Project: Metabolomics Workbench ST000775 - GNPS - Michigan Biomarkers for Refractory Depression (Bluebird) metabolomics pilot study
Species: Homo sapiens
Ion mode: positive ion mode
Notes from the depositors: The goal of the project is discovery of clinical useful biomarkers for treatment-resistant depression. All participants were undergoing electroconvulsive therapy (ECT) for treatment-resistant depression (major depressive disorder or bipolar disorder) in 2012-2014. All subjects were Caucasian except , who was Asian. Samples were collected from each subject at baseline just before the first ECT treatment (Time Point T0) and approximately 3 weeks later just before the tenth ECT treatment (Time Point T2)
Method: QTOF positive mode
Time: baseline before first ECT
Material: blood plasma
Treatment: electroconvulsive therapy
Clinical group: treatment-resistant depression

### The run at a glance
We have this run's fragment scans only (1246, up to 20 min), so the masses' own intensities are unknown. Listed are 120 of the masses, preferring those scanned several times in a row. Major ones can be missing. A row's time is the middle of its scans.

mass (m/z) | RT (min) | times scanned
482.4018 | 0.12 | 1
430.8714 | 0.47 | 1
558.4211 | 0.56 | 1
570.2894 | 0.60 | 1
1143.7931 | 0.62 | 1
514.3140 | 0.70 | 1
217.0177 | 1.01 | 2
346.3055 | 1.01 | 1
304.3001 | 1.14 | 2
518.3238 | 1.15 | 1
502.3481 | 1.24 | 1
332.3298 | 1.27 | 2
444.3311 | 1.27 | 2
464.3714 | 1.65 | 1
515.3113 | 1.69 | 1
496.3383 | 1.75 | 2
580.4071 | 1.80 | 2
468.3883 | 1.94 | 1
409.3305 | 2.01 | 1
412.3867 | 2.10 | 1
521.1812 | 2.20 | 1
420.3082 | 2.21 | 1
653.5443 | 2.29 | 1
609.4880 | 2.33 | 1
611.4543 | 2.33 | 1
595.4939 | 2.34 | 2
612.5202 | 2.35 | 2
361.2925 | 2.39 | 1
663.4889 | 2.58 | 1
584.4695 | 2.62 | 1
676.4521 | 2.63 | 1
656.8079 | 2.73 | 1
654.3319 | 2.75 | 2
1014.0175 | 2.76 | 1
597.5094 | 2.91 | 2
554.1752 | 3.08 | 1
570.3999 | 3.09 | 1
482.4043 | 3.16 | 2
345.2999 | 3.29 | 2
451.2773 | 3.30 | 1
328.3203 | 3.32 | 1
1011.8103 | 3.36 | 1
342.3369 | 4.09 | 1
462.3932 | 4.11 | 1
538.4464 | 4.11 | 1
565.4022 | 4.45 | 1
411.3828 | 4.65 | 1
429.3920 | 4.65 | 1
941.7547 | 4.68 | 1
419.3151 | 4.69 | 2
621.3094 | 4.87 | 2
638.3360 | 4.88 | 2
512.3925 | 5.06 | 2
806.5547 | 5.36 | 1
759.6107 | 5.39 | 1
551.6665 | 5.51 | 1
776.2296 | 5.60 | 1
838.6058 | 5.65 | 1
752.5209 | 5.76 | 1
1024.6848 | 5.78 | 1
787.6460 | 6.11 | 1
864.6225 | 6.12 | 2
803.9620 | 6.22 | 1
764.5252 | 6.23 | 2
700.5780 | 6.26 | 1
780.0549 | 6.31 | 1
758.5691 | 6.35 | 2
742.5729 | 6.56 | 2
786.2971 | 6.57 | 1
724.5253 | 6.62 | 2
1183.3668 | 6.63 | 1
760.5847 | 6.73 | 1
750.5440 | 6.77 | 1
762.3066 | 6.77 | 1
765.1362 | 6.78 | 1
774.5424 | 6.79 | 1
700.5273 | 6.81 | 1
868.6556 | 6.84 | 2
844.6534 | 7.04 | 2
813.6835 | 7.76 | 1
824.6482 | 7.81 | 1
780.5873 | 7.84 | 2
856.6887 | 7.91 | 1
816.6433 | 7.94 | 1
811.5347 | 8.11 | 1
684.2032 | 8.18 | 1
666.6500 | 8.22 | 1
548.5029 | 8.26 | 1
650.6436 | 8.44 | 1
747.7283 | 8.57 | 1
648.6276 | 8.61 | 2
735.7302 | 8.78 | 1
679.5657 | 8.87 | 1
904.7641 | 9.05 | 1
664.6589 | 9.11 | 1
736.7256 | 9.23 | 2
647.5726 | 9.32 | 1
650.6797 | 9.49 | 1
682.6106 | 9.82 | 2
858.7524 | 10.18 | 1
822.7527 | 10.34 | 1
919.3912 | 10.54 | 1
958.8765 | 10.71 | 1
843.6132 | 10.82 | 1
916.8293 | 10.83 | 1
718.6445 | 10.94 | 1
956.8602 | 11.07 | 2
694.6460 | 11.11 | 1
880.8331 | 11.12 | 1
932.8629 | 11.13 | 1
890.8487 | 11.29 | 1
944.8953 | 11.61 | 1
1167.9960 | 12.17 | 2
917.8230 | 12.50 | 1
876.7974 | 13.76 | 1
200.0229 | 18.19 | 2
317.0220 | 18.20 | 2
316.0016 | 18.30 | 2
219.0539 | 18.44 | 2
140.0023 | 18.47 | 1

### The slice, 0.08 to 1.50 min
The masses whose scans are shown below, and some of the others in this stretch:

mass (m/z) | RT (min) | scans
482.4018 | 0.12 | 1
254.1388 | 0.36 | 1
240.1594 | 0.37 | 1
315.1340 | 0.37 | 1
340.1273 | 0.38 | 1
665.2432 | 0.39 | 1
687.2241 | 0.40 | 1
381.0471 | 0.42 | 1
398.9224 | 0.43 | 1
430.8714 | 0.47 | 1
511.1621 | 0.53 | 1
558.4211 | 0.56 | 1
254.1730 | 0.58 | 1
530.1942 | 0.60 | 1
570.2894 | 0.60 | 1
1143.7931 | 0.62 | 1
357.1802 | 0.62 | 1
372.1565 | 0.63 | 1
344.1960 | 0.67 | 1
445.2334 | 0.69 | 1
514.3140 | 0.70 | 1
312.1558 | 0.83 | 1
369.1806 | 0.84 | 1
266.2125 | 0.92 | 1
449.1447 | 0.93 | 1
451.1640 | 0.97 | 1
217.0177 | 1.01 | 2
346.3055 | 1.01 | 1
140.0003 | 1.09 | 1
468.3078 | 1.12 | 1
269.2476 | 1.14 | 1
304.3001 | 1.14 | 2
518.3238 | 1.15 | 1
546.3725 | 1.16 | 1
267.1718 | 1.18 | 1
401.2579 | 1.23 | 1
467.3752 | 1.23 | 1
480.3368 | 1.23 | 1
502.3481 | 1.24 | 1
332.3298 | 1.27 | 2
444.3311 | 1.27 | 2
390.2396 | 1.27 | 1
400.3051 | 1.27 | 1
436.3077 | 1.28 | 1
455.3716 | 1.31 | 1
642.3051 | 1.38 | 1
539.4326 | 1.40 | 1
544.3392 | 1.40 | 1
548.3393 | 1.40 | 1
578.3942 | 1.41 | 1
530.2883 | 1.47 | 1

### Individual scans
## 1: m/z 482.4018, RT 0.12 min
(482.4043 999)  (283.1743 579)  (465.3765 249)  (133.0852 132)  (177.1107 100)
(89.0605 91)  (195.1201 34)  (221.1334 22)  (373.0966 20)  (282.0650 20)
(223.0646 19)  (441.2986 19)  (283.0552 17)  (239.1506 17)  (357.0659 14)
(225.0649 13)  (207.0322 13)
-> Ion C25H56NO7+, likely [M+NH4]+ of C25H52O7; structure open. Estimated probability 0.93. Class: Organooxygen compounds.
Candidates for C25H52O7 [M+NH4]+, with the chance of each: 0.20 CCCCCCCCCCCCCOCCOCCOCCOCCOCCOCCO; 0.10 CCCCCCCCCCCC(C)OCCOCCOCCOCCOCCOCCO (in silico); 0.70 none of these
Peaks: 482.4043 C25H56NO7+ (precursor); 465.3765 C25H53O7+; 283.1743 C12H27O7+

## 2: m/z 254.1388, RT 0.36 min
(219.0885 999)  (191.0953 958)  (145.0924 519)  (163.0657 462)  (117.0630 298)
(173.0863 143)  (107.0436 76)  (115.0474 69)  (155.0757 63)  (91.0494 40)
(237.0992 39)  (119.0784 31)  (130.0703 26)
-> Composition C13H20NO4+; not identified further. This scan alone may not settle the call.

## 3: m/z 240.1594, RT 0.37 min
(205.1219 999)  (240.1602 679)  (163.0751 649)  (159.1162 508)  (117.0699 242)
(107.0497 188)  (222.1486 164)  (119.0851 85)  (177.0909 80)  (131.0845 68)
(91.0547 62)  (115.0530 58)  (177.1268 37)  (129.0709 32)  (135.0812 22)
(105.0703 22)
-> Composition C13H22NO3+; not identified further. Estimated probability 1.00. Class: Phenylpropanoic acids.
Peaks: 240.1602 C13H22NO3+ (precursor); 222.1486 C13H20NO2+; 205.1219 C13H17O2+; 177.0909 C11H13O2+; 163.0751 C10H11O2+; 159.1162 C12H15+; 119.0851 C9H11+; 117.0699 C9H9+; 107.0497 C7H7O+; 91.0547 C7H7+

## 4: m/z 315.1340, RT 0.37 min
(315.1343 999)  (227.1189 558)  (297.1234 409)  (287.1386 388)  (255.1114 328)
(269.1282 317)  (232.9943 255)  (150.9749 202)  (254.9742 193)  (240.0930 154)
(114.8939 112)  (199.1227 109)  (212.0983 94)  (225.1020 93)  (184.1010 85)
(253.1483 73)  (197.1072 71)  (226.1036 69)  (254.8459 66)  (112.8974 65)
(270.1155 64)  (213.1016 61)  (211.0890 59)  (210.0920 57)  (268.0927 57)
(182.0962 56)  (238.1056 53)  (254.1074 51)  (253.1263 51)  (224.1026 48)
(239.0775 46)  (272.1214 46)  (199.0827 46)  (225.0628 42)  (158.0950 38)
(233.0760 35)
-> [M+H]+ of C17H18N2O4; a weak lead is C=CC1=C(C)C(=O)NC1=Cc1[nH]c(C=O)c(CCC(=O)O)c1C or something close to it. Estimated probability 0.51. Class: Tetrapyrroles and derivatives.
Candidates for C17H18N2O4 [M+H]+, with the chance of each: 0.41 C=CC1=C(C)C(=O)NC1=Cc1[nH]c(C=O)c(CCC(=O)O)c1C; 0.23 C=CC1=C(C)C(=Cc2[nH]c(C=O)c(CCC(=O)O)c2C)NC1=O; 0.36 none of these
Peaks: 315.1343 C17H19N2O4+ (precursor); 297.1234 C17H17N2O3+; 287.1386 C16H19N2O3+; 269.1282 C16H17N2O2+; 227.1189 C14H15N2O+; 225.1020 C14H13N2O+; 213.1016 C13H13N2O+; 210.0920 C14H12NO+; 199.1227 C13H15N2+; 197.1072 C13H13N2+; 184.1010 C12H12N2+•; 182.0962 C13H12N+

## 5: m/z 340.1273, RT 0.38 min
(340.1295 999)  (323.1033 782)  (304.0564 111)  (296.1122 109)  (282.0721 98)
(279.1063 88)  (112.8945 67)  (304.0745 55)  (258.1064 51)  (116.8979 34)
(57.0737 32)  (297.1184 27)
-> Neutral losses: NH3 to 323.1033. Tentative formulas, best first: C17H21F2NO2P+ 0.20. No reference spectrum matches.

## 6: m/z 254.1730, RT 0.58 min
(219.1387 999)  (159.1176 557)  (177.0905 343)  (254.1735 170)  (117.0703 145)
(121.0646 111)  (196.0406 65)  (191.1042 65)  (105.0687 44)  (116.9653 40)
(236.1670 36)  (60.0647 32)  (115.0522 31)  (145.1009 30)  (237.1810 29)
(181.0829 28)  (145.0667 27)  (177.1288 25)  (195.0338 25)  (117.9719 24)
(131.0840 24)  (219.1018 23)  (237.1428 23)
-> Ion C14H24NO3+, likely [M+NH4]+ of C14H20O3; structure open. Estimated probability 0.96. Class: Prenol lipids.
Peaks: 254.1735 C14H24NO3+ (precursor); 219.1387 C14H19O2+; 177.0905 C11H13O2+; 159.1176 C12H15+; 121.0646 C8H9O+; 117.0703 C9H9+

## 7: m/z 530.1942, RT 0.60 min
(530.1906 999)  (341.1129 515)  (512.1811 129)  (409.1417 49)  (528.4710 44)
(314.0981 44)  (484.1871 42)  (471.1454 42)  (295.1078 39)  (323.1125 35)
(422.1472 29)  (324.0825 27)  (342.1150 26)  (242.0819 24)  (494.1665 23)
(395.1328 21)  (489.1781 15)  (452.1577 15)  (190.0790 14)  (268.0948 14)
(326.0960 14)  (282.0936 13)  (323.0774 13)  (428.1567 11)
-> Tentative formulas, best first: C29H28N3O7+ 0.15; C26H29FN3O8+ 0.09. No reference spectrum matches.

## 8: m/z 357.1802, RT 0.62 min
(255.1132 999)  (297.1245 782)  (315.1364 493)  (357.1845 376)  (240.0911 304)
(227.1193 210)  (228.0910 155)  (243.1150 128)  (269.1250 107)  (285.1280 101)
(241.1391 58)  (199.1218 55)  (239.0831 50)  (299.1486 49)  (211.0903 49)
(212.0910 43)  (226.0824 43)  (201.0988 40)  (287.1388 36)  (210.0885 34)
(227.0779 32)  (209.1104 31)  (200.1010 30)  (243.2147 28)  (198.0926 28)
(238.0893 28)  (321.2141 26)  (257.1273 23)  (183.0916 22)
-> Composition C20H25N2O4+; not identified further. Estimated probability 0.91.
Peaks: 357.1845 C20H25N2O4+ (precursor); 315.1364 C17H19N2O4+; 297.1245 C17H17N2O3+; 255.1132 C15H15N2O2+; 243.1150 C14H15N2O2+; 240.0911 C14H12N2O2+•; 239.0831 C14H11N2O2+; 228.0910 C13H12N2O2+•; 227.1193 C14H15N2O+; 212.0910 C10H14NO4+

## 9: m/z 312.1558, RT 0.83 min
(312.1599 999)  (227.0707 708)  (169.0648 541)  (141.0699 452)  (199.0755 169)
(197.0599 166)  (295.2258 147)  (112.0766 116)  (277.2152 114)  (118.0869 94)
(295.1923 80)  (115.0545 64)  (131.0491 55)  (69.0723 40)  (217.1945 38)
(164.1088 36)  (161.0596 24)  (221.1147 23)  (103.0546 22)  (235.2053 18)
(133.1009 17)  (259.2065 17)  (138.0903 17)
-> Likely Piperettine, O=C(C=CC=CC=Cc1ccc2c(c1)OCO2)N1CCCCC1 (C19H21NO3, [M+H]+). Estimated probability 0.71. Class: Benzodioxoles.
Candidates for C19H21NO3 [M+H]+, with the chance of each: 0.71 Piperettine, O=C(C=CC=CC=Cc1ccc2c(c1)OCO2)N1CCCCC1; 0.29 none of these
Peaks: 312.1599 C19H22NO3+ (precursor); 227.0707 C14H11O3+; 199.0755 C13H11O2+; 197.0599 C13H9O2+; 169.0648 C12H9O+; 141.0699 C11H9+; 131.0491 C9H7O+; 118.0869 C5H12NO2+; 115.0545 C9H7+; 112.0766 C6H10NO+

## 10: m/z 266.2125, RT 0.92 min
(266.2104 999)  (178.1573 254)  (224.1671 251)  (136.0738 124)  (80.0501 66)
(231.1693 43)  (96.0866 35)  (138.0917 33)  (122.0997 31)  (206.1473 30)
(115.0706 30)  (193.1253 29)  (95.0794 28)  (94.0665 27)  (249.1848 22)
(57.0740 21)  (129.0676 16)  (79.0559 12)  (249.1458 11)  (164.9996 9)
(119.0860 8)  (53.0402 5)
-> Neutral losses: C3H6 to 224.1671. Low-mass fragments fit 94.0665 C6H8N+, 80.0501 C5H6N+. No confident formula. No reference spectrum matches.

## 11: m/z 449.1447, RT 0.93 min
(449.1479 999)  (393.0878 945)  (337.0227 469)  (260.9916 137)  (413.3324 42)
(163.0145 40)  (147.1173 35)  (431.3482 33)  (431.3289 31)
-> Tentative formulas, best first: C21H26N2O7P+ 0.09. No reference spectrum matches.

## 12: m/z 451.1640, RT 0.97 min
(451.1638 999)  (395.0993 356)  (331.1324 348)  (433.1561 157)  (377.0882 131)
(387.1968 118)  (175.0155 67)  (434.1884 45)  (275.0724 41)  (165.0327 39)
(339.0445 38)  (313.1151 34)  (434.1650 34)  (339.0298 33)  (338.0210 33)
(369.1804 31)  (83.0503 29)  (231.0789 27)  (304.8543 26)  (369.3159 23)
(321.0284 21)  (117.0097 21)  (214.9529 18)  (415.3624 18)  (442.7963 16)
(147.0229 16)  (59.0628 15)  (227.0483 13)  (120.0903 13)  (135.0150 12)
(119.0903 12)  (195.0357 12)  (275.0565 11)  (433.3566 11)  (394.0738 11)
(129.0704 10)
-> Neutral losses: H2O to 433.1561. Low-mass fragments fit 83.0503 C5H7O+. Tentative formulas, best first: C21H28N2O7P+ 0.10. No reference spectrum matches.

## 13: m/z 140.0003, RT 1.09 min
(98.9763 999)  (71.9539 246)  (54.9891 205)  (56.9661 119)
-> Likely inorganic or metal-containing ion. Estimated probability 0.80.

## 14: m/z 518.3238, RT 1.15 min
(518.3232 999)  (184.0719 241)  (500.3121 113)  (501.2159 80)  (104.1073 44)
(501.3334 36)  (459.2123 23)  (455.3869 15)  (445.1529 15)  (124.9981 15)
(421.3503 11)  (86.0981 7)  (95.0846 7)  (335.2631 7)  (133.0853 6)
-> Lipid: LPC 18:3 (C26H48NO7P, [M+H]+).
Peaks: 518.3232 C26H49NO7P+ (precursor); 500.3121 C26H47NO6P+; 104.1073 C5H14NO+

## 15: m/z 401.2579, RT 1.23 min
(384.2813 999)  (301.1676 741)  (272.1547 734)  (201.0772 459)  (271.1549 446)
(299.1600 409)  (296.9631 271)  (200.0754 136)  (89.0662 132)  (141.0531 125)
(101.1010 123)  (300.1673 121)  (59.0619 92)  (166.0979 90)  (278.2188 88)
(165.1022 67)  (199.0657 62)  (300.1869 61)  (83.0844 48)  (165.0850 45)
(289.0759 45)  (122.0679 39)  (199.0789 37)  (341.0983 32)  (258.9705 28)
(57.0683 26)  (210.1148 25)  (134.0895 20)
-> Best ion formula, uncertain: C18H40O7P+. The selected precursor is its M+2 isotope peak.

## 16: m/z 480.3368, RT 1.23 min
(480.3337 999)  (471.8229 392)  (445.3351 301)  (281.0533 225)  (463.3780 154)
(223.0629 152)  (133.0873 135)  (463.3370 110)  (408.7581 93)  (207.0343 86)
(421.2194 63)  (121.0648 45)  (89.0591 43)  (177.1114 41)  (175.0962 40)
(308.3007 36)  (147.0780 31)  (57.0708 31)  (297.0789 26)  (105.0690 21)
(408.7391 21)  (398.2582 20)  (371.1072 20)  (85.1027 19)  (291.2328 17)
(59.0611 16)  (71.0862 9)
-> Low-mass fragments fit 89.0591 C4H9O2+, 57.0708 C4H9+. No confident formula. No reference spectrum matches.

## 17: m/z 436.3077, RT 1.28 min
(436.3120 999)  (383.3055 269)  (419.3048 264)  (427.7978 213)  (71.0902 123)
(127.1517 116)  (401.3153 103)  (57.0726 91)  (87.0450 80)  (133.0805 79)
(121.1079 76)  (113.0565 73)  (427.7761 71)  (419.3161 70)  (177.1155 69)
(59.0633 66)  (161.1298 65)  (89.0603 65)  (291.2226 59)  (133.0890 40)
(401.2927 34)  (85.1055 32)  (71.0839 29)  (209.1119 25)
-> Low-mass fragments fit 89.0603 C4H9O2+, 87.0450 C4H7O2+. Often a marker: 89.0603 (polyethylene glycol unit); isomers are possible. No confident formula. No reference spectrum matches.

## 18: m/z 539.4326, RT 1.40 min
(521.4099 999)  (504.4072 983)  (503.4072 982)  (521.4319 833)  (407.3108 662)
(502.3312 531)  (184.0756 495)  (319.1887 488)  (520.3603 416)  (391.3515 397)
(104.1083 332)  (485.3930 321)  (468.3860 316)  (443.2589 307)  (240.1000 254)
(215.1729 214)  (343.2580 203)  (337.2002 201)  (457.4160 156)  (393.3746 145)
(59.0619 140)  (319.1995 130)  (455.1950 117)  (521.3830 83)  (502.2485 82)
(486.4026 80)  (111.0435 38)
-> Neutral losses: C6H10O4 to 393.3746. Low-mass fragments fit 104.1083 C5H14NO+. Often a marker: 104.1083 (choline); isomers are possible. No confident formula. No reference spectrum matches.

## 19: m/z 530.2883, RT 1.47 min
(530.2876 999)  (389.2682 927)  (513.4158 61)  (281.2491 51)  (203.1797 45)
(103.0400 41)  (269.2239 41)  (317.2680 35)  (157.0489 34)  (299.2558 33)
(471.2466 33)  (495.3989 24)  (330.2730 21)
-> Composition C26H45NO8P+; not identified further. Estimated probability 0.97. Class: Glycerophospholipids.
Peaks: 530.2876 C26H45NO8P+ (precursor); 389.2682 C24H37O4+; 281.2491 C18H33O2+; 203.1797 C15H23+; 103.0400 C4H7O3+

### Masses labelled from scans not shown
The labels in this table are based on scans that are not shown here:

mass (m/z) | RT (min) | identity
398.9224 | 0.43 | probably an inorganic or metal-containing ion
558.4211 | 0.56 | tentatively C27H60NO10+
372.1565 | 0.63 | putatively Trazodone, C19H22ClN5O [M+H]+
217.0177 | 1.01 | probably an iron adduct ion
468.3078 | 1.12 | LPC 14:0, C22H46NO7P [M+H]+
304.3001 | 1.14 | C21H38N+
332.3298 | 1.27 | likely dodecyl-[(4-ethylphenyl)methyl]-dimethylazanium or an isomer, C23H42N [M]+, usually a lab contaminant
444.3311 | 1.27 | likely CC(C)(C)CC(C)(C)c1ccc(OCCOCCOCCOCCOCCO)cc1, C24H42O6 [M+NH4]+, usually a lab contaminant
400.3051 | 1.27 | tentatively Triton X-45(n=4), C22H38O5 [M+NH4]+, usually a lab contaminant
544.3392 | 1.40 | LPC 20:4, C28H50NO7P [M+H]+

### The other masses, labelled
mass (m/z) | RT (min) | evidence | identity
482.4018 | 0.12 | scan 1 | probably C25H52O7 [M+NH4]+
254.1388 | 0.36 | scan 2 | probably C13H20NO4+
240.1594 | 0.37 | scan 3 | C13H22NO3+
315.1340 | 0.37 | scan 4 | tentatively C=CC1=C(C)C(=O)NC1=Cc1[nH]c(C=O)c(CCC(=O)O)c1C or an isomer, C17H18N2O4 [M+H]+
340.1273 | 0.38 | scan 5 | unknown
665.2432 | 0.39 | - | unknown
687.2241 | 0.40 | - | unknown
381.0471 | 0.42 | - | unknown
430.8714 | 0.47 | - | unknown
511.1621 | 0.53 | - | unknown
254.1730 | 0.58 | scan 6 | probably C14H20O3 [M+NH4]+
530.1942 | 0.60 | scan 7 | unknown
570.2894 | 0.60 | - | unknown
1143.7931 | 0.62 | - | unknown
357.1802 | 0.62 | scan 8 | C20H25N2O4+
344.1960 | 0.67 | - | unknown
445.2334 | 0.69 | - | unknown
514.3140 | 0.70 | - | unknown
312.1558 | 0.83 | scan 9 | likely Piperettine, C19H21NO3 [M+H]+
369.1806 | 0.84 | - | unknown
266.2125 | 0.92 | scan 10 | unknown
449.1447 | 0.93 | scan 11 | unknown
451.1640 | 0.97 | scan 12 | unknown
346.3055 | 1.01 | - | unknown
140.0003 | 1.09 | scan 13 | probably an inorganic or metal-containing ion
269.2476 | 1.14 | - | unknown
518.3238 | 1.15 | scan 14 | LPC 18:3, C26H48NO7P [M+H]+
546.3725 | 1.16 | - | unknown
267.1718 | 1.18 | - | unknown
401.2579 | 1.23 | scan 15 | perhaps an isotope peak of C18H40O7P+
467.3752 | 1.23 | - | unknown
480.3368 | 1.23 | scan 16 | unknown
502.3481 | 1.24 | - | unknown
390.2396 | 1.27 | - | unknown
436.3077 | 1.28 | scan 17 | unknown
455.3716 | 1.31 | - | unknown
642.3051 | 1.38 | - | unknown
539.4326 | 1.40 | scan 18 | unknown
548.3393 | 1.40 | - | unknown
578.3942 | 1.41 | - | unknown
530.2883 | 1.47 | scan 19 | C26H45NO8P+